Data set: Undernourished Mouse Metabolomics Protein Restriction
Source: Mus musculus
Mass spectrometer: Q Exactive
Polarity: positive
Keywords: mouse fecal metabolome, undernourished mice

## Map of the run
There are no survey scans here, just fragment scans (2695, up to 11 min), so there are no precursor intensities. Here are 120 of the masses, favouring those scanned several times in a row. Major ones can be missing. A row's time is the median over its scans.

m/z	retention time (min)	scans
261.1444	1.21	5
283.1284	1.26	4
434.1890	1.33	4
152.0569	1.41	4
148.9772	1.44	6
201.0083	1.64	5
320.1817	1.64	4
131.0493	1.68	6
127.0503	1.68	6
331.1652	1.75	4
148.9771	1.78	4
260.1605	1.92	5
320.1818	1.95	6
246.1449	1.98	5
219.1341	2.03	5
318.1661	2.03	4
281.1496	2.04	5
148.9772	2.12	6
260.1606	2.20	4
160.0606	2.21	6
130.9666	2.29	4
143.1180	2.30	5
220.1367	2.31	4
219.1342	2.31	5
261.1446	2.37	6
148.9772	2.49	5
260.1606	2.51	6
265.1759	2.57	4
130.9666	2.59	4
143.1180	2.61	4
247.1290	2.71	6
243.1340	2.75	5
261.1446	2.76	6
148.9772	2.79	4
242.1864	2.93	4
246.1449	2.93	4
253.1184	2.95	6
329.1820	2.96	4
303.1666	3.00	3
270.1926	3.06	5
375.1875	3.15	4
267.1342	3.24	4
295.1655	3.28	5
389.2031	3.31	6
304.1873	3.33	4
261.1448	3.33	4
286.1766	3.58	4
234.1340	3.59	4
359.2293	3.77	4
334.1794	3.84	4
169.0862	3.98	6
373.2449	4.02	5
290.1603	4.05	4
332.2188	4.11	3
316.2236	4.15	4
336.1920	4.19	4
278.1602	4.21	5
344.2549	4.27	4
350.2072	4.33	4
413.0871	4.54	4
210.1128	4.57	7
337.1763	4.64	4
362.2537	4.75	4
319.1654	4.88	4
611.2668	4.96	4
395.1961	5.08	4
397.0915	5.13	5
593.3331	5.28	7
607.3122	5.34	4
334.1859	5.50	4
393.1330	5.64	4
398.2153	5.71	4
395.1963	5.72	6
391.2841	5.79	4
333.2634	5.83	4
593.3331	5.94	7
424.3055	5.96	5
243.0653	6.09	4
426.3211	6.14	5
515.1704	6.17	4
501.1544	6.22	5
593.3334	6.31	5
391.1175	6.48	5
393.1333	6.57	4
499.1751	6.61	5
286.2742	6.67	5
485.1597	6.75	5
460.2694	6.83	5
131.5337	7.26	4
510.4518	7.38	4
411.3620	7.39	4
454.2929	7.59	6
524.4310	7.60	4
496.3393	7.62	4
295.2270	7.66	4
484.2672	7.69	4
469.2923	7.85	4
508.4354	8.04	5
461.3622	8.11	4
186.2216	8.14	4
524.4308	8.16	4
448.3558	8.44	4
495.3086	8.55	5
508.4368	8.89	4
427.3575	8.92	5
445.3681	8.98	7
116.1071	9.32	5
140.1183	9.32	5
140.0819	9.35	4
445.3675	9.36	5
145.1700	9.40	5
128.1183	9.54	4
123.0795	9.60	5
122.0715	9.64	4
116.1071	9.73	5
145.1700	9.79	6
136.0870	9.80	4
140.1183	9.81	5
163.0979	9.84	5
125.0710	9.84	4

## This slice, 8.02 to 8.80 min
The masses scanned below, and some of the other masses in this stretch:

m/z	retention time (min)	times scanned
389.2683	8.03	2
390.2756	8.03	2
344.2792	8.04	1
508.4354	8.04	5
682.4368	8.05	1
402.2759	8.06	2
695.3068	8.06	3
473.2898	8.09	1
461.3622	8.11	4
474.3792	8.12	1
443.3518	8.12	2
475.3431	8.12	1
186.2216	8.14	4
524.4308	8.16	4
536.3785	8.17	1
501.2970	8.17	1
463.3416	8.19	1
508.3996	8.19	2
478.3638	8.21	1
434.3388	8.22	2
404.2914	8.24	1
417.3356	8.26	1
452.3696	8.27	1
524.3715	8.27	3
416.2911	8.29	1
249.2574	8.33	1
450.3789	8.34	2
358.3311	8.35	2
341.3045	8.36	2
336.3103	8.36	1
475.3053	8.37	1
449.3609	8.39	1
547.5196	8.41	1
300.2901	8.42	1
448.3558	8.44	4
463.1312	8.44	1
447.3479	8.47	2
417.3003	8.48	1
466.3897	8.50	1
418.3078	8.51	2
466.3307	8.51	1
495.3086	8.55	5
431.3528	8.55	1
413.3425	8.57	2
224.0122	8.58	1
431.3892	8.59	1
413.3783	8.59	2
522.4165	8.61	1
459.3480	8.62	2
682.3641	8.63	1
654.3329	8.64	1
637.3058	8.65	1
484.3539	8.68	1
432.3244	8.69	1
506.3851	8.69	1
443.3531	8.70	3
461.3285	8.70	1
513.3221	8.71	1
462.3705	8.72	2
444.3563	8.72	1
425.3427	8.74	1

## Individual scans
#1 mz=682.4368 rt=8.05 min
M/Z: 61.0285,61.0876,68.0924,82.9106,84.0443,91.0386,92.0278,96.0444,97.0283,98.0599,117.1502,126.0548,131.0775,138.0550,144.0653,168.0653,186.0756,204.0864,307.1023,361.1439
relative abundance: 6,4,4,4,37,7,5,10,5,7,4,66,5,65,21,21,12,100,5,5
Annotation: Low-mass fragments fit 144.0653 C6H10NO3+, 138.0550 C7H8NO2+, 126.0548 C6H8NO2+, 98.0599 C5H8NO+, 96.0444 C5H6NO+, 91.0386 C3H7O3+, 84.0443 C4H6NO+, 61.0285 C2H5O2+. Possible markers: 84.0443 (glutamate or glutamine fragment).

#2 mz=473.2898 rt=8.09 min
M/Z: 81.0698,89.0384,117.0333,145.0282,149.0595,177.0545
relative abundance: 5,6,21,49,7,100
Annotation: The ion is C28H41O6+.
Assigned peaks:
81.0698 C6H9+
89.0384 C7H5+
117.0333 C8H5O+
145.0282 C9H5O2+
149.0595 C9H9O2+
177.0545 C10H9O3+

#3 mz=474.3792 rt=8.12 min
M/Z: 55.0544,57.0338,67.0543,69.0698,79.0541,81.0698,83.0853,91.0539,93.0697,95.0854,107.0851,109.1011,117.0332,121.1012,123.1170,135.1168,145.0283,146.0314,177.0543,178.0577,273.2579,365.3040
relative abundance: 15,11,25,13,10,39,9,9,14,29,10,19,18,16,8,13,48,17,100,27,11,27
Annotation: Low-mass fragments fit 135.1168 C10H15+, 123.1170 C9H15+, 121.1012 C9H13+, 109.1011 C8H13+, 107.0851 C8H11+, 95.0854 C7H11+, 93.0697 C7H9+, 91.0539 C7H7+, 83.0853 C6H11+, 81.0698 C6H9+, 79.0541 C6H7+, 69.0698 C5H9+, 67.0543 C5H7+, 57.0338 C3H5O+, 55.0544 C4H7+.

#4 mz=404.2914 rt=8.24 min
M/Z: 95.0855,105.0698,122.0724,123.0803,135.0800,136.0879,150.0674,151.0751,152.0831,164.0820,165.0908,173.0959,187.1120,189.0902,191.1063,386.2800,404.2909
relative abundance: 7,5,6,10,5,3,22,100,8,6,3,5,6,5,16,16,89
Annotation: Formula C23H37N3O3 ([M+H]+), rings plus double bonds: 7. No structure assigned.
Assigned peaks:
95.0855 C7H11+
105.0698 C8H9+
123.0803 C8H11O+
135.0800 C9H11O+
150.0674 C9H10O2+•
151.0751 C9H11O2+
164.0820 C8H10N3O+
173.0959 C12H13O+
187.1120 C13H15O+
189.0902 C12H13O2+
191.1063 C12H15O2+
386.2800 C23H36N3O2+ loss of H2O
404.2909 C23H38N3O3+ (precursor)

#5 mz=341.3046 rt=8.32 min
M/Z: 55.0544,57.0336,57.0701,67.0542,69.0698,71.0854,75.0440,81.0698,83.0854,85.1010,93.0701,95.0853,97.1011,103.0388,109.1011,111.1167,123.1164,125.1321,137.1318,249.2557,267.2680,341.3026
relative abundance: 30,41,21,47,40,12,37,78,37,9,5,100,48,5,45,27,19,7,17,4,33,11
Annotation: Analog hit: MG 18:1 | [M+H-H2O]+ | delta +2.0157 | +H2. Ion formula C21H41O3+. Probably two more hydrogens (a reduced form); the site is not known. The link is tentative.
Assigned peaks:
55.0544 C4H7+
57.0336 C3H5O+
57.0701 C4H9+
67.0542 C5H7+
69.0698 C5H9+
71.0854 C5H11+
81.0698 C6H9+
83.0854 C6H11+
85.1010 C6H13+
93.0701 C7H9+
95.0853 C7H11+
97.1011 C7H13+
109.1011 C8H13+
111.1167 C8H15+
123.1164 C9H15+
125.1321 C9H17+
137.1318 C10H17+
267.2680 C18H35O+ loss of C3H6O2
341.3026 C21H41O3+ (precursor)

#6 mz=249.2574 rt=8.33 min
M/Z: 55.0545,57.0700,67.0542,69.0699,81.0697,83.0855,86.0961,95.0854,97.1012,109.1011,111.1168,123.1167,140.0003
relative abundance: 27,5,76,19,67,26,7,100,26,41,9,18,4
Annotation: The ion is C18H33+.
Assigned peaks:
55.0545 C4H7+ loss of C14H26
57.0700 C4H9+ loss of C14H24
67.0542 C5H7+ loss of C13H26
69.0699 C5H9+ loss of C13H24
81.0697 C6H9+ loss of C12H24
83.0855 C6H11+ loss of C12H22
95.0854 C7H11+ loss of C11H22
97.1012 C7H13+ loss of C11H20
109.1011 C8H13+ loss of C10H20
111.1168 C8H15+ loss of C10H18
123.1167 C9H15+ loss of C9H18

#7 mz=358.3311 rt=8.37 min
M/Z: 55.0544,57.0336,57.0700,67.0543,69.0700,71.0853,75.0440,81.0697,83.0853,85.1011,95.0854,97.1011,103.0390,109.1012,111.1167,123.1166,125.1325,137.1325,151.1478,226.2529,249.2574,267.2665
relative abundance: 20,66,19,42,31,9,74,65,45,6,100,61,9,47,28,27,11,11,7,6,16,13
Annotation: C21H44NO3+; most likely C21H40O3 as [M+NH4]+. No structure assigned.
Assigned peaks:
55.0544 C4H7+
57.0336 C3H5O+
57.0700 C4H9+
67.0543 C5H7+
69.0700 C5H9+
71.0853 C5H11+
75.0440 C3H7O2+
81.0697 C6H9+
83.0853 C6H11+
85.1011 C6H13+
95.0854 C7H11+
97.1011 C7H13+
103.0390 C4H7O3+
109.1012 C8H13+
111.1167 C8H15+
123.1166 C9H15+
125.1325 C9H17+
137.1325 C10H17+
151.1478 C11H19+
226.2529 C15H32N+ loss of C6H12O3
249.2574 C18H33+

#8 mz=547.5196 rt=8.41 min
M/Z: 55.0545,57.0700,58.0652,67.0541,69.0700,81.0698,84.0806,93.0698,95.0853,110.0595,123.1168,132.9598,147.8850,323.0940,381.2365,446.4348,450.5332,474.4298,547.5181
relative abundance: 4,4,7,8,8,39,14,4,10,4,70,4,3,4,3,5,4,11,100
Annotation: The ion is C35H67N2O2+.
Assigned peaks:
55.0545 C4H7+
57.0700 C4H9+
58.0652 C3H8N+
67.0541 C5H7+
69.0700 C5H9+
81.0698 C6H9+
84.0806 C5H10N+
93.0698 C7H9+
95.0853 C7H11+
110.0595 C6H8NO+
123.1168 C9H15+
446.4348 C30H56NO+ loss of C5H11NO
474.4298 C31H56NO2+ loss of C4H11N
547.5181 C35H67N2O2+ (precursor)

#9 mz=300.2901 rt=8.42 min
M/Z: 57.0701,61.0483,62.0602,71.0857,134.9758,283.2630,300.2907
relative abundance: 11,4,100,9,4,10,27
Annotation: [M+H]+ of NAE 16:0, C18H37NO2 (rule-based lipid annotation).
Assigned peaks:
57.0701 C4H9+
62.0602 C2H8NO+
71.0857 C5H11+
283.2630 C18H35O2+ loss of NH3
300.2907 C18H38NO2+ (precursor)

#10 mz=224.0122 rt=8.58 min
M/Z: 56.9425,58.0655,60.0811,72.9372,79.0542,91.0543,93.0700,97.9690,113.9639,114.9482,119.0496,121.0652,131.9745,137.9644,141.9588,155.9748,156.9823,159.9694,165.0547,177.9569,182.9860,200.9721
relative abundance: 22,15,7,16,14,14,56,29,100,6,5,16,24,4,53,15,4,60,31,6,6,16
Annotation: Likely inorganic or metal-containing ion.

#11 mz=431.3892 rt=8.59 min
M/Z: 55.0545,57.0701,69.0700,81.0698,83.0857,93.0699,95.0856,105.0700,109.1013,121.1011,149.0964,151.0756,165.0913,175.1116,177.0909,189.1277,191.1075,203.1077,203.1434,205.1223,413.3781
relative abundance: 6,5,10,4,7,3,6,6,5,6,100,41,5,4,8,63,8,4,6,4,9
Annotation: The ion is C29H51O2+. Class: Prenol lipids.
Assigned peaks:
55.0545 C4H7+
57.0701 C4H9+
69.0700 C5H9+
81.0698 C6H9+
83.0857 C6H11+
95.0856 C7H11+
105.0700 C8H9+
109.1013 C8H13+
121.1011 C9H13+
149.0964 C10H13O+
151.0756 C9H11O2+
165.0913 C10H13O2+
175.1116 C12H15O+
177.0909 C11H13O2+
189.1277 C13H17O+
191.1075 C12H15O2+
203.1434 C14H19O+
205.1223 C13H17O2+
413.3781 C29H49O+ loss of H2O

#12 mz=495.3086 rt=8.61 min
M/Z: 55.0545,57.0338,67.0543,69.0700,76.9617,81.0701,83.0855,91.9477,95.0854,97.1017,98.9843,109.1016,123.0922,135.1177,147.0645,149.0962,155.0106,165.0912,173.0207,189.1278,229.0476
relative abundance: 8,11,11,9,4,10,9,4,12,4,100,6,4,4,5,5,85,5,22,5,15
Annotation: C24H48O8P+; most likely C24H47O8P as [M+H]+. No structure assigned. Class: Glycerophospholipids.
Assigned peaks:
55.0545 C4H7+
57.0338 C3H5O+
67.0543 C5H7+
69.0700 C5H9+
81.0701 C6H9+
83.0855 C6H11+
95.0854 C7H11+
97.1017 C7H13+
98.9843 H4O4P+
109.1016 C8H13+
135.1177 C10H15+
147.0645 C6H11O4+
149.0962 C10H13O+
155.0106 C3H8O5P+
165.0912 C10H13O2+
173.0207 C3H10O6P+
189.1278 C13H17O+
229.0476 C6H14O7P+

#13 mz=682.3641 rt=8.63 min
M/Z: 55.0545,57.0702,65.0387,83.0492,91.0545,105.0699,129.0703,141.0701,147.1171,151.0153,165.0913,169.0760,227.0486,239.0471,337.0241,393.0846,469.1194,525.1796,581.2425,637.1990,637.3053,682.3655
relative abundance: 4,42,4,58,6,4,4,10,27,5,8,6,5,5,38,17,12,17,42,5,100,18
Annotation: Precursor loses C2H7N to 637.3053. Low-mass fragments fit 147.1171 C11H15+, 141.0701 C11H9+, 91.0545 C7H7+, 83.0492 C5H7O+, 57.0702 C4H9+.

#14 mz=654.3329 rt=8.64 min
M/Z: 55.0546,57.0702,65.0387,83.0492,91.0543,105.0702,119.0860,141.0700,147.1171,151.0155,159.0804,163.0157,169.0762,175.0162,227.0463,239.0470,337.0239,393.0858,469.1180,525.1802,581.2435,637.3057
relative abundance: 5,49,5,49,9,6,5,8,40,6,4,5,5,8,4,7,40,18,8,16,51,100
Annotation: [M+NH4]+ of C33H50O8P2; best candidate, uncertain: CC(C)(C)c1ccc(OP2(=O)OCC3(CO2)COP(=O)(Oc2ccc(C(C)(C)C)cc2C(C)(C)C)OC3)c(C(C)(C)C)c1.
Chance of each structure for C33H50O8P2 [M+NH4]+:
CC(C)(C)c1ccc(OP2(=O)OCC3(CO2)COP(=O)(Oc2ccc(C(C)(C)C)cc2C(C)(C)C)OC3)c(C(C)(C)C)c1 (51%)
something else (49%)
Assigned peaks:
55.0546 C4H7+
57.0702 C4H9+
65.0387 C5H5+
83.0492 C5H7O+
91.0543 C7H7+
105.0702 C8H9+
119.0860 C9H11+
141.0700 C11H9+
147.1171 C11H15+
151.0155 C4H8O4P+
159.0804 C11H11O+
163.0157 C5H8O4P+
175.0162 C6H8O4P+
227.0463 C10H12O4P+
239.0470 C11H12O4P+
337.0239 C11H15O8P2+
393.0858 C15H23O8P2+
469.1180 C21H27O8P2+ loss of C12H27N
525.1802 C25H35O8P2+ loss of C8H19N
581.2435 C29H43O8P2+ loss of C4H11N
637.3057 C33H51O8P2+ loss of NH3

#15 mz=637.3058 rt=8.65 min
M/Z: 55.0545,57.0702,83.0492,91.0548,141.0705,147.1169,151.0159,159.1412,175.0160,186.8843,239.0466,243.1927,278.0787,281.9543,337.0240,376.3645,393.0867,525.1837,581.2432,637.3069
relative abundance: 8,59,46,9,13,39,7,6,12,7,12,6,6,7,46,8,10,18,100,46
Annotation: Appears at about the same time as scan 14, and together they fit one molecule, C33H50O8P2, as [M+NH4]+ there and [M+H]+ here. The ion is then C33H51O8P2+.
Chance of each structure for C33H50O8P2 [M+H]+:
CC(C)(C)c1ccc(OP2(=O)OCC3(CO2)COP(=O)(Oc2ccc(C(C)(C)C)cc2C(C)(C)C)OC3)c(C(C)(C)C)c1 (49%)
something else (51%)
Assigned peaks:
55.0545 C4H7+
57.0702 C4H9+
83.0492 C5H7O+
91.0548 C7H7+
141.0705 C11H9+
147.1169 C11H15+
151.0159 C4H8O4P+
175.0160 C6H8O4P+
239.0466 C11H12O4P+
337.0240 C11H15O8P2+
393.0867 C15H23O8P2+
581.2432 C29H43O8P2+ loss of C4H8
637.3069 C33H51O8P2+ (precursor)

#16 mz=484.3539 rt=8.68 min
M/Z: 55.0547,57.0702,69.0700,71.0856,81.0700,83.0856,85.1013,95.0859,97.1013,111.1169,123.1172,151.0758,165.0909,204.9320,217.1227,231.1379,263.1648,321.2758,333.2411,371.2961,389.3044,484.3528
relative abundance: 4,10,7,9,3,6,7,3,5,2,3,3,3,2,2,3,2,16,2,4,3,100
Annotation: Ion formula probably C29H46N3O3+.
Assigned peaks:
55.0547 C4H7+
57.0702 C4H9+
69.0700 C5H9+
71.0856 C5H11+
81.0700 C6H9+
83.0856 C6H11+
85.1013 C6H13+
95.0859 C7H11+
97.1013 C7H13+
111.1169 C8H15+
123.1172 C9H15+
151.0758 C9H11O2+
165.0909 C10H13O2+
217.1227 C14H17O2+
231.1379 C15H19O2+
263.1648 C16H23O3+
321.2758 C19H35N3O+•
371.2961 C25H39O2+ loss of C4H7N3O
389.3044 C25H41O3+ loss of C4H5N3
484.3528 C29H46N3O3+ (precursor)

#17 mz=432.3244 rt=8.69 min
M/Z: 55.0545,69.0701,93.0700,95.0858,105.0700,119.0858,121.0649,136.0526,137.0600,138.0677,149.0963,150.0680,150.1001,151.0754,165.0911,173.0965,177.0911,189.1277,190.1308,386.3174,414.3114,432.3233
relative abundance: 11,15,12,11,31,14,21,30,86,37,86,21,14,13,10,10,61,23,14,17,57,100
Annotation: Precursor loses CH2O2 to 386.3174. Low-mass fragments fit 149.0963 C10H13O+, 121.0649 C8H9O+, 119.0858 C9H11+, 105.0700 C8H9+, 95.0858 C7H11+, 93.0700 C7H9+, 69.0701 C5H9+, 55.0545 C4H7+. Tentative formulas, best first: C23H47NO4P+ 0.49.

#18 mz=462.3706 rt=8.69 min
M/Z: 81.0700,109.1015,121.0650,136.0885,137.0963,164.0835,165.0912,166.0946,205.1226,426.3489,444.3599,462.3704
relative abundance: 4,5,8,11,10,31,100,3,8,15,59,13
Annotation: Precursor loses H2O to 444.3599, 2 H2O to 426.3489. Tentative formulas, best first: C25H53NO4P+ 0.75; C27H48N3O3+ 0.17. The first would be C25H52NO4P as [M+H]+. Assuming C25H53NO4P+: assigned product ions: 444.3599 C25H51NO3P+, 137.0963 C9H13O+, 121.0650 C8H9O+, 109.1015 C8H13+, 81.0700 C6H9+.

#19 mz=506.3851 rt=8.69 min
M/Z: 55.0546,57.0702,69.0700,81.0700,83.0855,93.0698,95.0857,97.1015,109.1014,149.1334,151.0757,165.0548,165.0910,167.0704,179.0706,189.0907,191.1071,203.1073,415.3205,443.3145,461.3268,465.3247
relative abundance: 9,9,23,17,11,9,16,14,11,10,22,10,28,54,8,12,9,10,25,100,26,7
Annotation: The ion is C30H52NO5+.
Assigned peaks:
55.0546 C4H7+
57.0702 C4H9+
69.0700 C5H9+
81.0700 C6H9+
83.0855 C6H11+
93.0698 C7H9+
95.0857 C7H11+
97.1015 C7H13+
109.1014 C8H13+
151.0757 C9H11O2+
165.0548 C9H9O3+
165.0910 C10H13O2+
167.0704 C9H11O3+
179.0706 C10H11O3+
189.0907 C12H13O2+
191.1071 C12H15O2+
203.1073 C13H15O2+
415.3205 C27H43O3+ loss of C3H9NO2
443.3145 C28H43O4+
461.3268 C28H45O5+ loss of C2H7N

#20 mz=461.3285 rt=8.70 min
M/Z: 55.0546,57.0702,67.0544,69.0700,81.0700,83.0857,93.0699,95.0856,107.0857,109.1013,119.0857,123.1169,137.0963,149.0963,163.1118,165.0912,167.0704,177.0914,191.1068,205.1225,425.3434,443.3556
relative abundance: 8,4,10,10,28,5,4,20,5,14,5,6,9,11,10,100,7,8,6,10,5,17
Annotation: The ion is C28H45O5+.
Chance of each structure for C28H44O5 [M+H]+:
Cc1c(C)c2c(c(C)c1OC(=O)CCC(=O)O)CCC(C)(CCCC(C)CCCC(C)C)O2 (10%)
Cc1c(C)c2c(c(C)c1O)CCC(C)(CCCC(C)CCCC(C)CCCC(=O)C(=O)O)O2 (in silico) (4%)
Cc1c(C)c(C(CC(=O)O)C(=O)O)c(C)c2c1OC(C)(CCCC(C)CCCC(C)C)CC2 (4%)
something else (82%)
Assigned peaks:
55.0546 C4H7+
57.0702 C4H9+
67.0544 C5H7+
69.0700 C5H9+
81.0700 C6H9+
83.0857 C6H11+
93.0699 C7H9+
95.0856 C7H11+
107.0857 C8H11+
109.1013 C8H13+
119.0857 C9H11+
123.1169 C9H15+
137.0963 C9H13O+
149.0963 C10H13O+
163.1118 C11H15O+
165.0912 C10H13O2+
167.0704 C9H11O3+
177.0914 C11H13O2+
191.1068 C12H15O2+
205.1225 C13H17O2+

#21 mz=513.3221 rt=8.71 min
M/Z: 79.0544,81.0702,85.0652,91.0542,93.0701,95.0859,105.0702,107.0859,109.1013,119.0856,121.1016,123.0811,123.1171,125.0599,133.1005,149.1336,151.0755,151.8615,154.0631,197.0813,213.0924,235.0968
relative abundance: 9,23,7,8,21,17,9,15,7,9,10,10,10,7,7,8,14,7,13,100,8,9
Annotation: Ion formula probably C31H45O6+.
Assigned peaks:
79.0544 C6H7+
81.0702 C6H9+
85.0652 C5H9O+
91.0542 C7H7+
93.0701 C7H9+
95.0859 C7H11+
105.0702 C8H9+
107.0859 C8H11+
109.1013 C8H13+
119.0856 C9H11+
121.1016 C9H13+
123.0811 C8H11O+
123.1171 C9H15+
125.0599 C7H9O2+
133.1005 C10H13+
151.0755 C9H11O2+
154.0631 C8H10O3+•
197.0813 C10H13O4+
235.0968 C13H15O4+

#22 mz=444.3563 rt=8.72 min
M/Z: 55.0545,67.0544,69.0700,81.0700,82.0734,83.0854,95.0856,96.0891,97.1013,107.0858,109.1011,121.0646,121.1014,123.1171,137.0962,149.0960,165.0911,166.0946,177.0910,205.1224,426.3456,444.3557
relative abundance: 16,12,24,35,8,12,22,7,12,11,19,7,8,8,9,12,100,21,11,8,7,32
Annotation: The ion is C29H47O3+. The selected precursor is its M+1 isotope peak.

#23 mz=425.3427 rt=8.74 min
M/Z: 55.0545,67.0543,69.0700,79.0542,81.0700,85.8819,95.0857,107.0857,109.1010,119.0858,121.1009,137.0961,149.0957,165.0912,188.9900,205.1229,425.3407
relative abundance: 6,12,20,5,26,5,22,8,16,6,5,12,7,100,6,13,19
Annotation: [M+H]+ of C29H44O2; a weak lead is alpha-Tocotrienol, CC(C)=CCCC(C)=CCCC(C)=CCCC1(C)CCc2c(C)c(O)c(C)c(C)c2O1 or something close to it.
Chance of each structure for C29H44O2 [M+H]+:
alpha-Tocotrienol, CC(C)=CCCC(C)=CCCC(C)=CCCC1(C)CCc2c(C)c(O)c(C)c(C)c2O1 (37%)
C=CC(=C(C)CCC=C(C)CCCC(C)C)C1(C)CCc2c(C)c(O)c(C)c(C)c2O1 (3%)
something else (60%)
Assigned peaks:
55.0545 C4H7+
67.0543 C5H7+
69.0700 C5H9+
79.0542 C6H7+
81.0700 C6H9+
95.0857 C7H11+
107.0857 C8H11+
109.1010 C8H13+
119.0858 C9H11+
121.1009 C9H13+
137.0961 C9H13O+
149.0957 C10H13O+
165.0912 C10H13O2+
205.1229 C13H17O2+
425.3407 C29H45O2+ (precursor)

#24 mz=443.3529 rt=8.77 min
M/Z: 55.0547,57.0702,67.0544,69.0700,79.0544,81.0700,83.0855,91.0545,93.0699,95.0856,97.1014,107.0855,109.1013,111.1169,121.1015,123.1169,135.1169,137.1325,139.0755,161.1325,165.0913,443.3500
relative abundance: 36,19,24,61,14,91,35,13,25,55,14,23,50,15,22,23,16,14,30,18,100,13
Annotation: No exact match. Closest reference: ergocalciferol, C=C1CCC(O)CC1=CC=C1CCCC2(C)C1CCC2C(C)C=CC(C)C(C)C ([M+H]+ 397.3465), shifted by +46.0055 (+CH2O2). Formula C29H46O3, [M+H]+. The formula is firmer than the structure.
Assigned peaks:
55.0547 C4H7+
57.0702 C4H9+
67.0544 C5H7+
69.0700 C5H9+
79.0544 C6H7+
81.0700 C6H9+
83.0855 C6H11+
91.0545 C7H7+
93.0699 C7H9+
95.0856 C7H11+
97.1014 C7H13+
107.0855 C8H11+
109.1013 C8H13+
121.1015 C9H13+
123.1169 C9H15+
135.1169 C10H15+
139.0755 C8H11O2+
161.1325 C12H17+
165.0913 C10H13O2+
443.3500 C29H47O3+ (precursor)

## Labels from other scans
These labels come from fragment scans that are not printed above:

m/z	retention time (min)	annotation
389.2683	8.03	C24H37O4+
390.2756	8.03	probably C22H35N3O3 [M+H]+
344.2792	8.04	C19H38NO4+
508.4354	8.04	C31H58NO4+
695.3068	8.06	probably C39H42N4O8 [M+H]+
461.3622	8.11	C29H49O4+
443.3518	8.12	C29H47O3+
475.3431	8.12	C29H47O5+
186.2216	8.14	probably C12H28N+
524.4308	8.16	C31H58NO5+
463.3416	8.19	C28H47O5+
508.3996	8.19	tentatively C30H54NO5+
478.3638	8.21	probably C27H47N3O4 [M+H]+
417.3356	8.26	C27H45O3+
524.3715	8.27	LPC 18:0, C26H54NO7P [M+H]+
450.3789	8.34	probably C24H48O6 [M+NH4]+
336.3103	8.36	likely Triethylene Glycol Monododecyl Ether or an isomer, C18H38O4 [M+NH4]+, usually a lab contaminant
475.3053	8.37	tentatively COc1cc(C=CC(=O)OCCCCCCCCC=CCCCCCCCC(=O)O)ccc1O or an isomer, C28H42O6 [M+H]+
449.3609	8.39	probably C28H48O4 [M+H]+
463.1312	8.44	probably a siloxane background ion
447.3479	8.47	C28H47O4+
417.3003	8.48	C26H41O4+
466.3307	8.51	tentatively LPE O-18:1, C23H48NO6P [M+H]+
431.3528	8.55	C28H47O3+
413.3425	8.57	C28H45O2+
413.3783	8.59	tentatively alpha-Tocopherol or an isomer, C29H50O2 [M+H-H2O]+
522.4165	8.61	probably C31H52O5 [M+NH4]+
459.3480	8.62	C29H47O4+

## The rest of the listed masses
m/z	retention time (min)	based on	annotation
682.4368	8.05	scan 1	unknown
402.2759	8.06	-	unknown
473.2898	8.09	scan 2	C28H41O6+
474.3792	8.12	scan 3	unknown
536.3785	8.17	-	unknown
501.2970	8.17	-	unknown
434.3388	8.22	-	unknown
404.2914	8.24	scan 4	probably C23H37N3O3 [M+H]+
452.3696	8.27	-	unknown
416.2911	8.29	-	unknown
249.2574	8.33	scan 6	C18H33+
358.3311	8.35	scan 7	probably C21H40O3 [M+NH4]+
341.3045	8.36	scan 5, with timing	probably [M+H]+ of the molecule that gives 358.3311 (C21H40O3)
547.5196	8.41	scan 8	C35H67N2O2+
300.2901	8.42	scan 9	NAE 16:0, C18H37NO2 [M+H]+
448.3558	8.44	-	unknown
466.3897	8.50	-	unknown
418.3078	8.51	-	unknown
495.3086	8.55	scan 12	probably C24H47O8P [M+H]+
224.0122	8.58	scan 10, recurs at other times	probably an inorganic or metal-containing ion (perhaps background, or a peak's tail)
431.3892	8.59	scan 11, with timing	probably [M+H]+ of the molecule that gives 413.3783 (tentatively alpha-Tocopherol or an isomer)
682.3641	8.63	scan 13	unknown
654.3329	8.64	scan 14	tentatively CC(C)(C)c1ccc(OP2(=O)OCC3(CO2)COP(=O)(Oc2ccc(C(C)(C)C)cc2C(C)(C)C)OC3)c(C(C)(C)C)c1, C33H50O8P2 [M+NH4]+, usually a lab contaminant
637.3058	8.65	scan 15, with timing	probably [M+H]+ of the molecule that gives 654.3329 (C33H50O8P2), usually a lab contaminant
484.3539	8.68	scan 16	tentatively C29H46N3O3+
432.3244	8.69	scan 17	unknown
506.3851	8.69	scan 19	C30H52NO5+
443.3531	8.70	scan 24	probably C29H46O3 [M+H]+
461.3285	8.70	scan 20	C28H45O5+
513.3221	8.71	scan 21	tentatively C31H45O6+
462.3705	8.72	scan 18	unknown
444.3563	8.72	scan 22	perhaps an isotope peak of C29H47O3+
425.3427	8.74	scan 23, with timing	tentatively alpha-Tocotrienol or an isomer, C29H44O2 [M+H]+, though it may just be [M+H-H2O]+ of the molecule that gives 443.3531 (C29H46O3)

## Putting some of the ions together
- At 8.35 min, 2 masses probably come from one molecule, C21H40O3: 358.3311 [M+NH4]+ and 341.3045 [M+H]+.
- At 8.59 min, 2 masses probably come from one molecule, tentatively alpha-Tocopherol or an isomer (C29H50O2): 413.3783 [M+H-H2O]+ and 431.3892 [M+H]+.
- At 8.64 min, 2 masses probably come from one molecule, tentatively CC(C)(C)c1ccc(OP2(=O)OCC3(CO2)COP(=O)(Oc2ccc(C(C)(C)C)cc2C(C)(C)C)OC3)c(C(C)(C)C)c1 (C33H50O8P2), usually a lab contaminant: 654.3329 [M+NH4]+ and 637.3058 [M+H]+.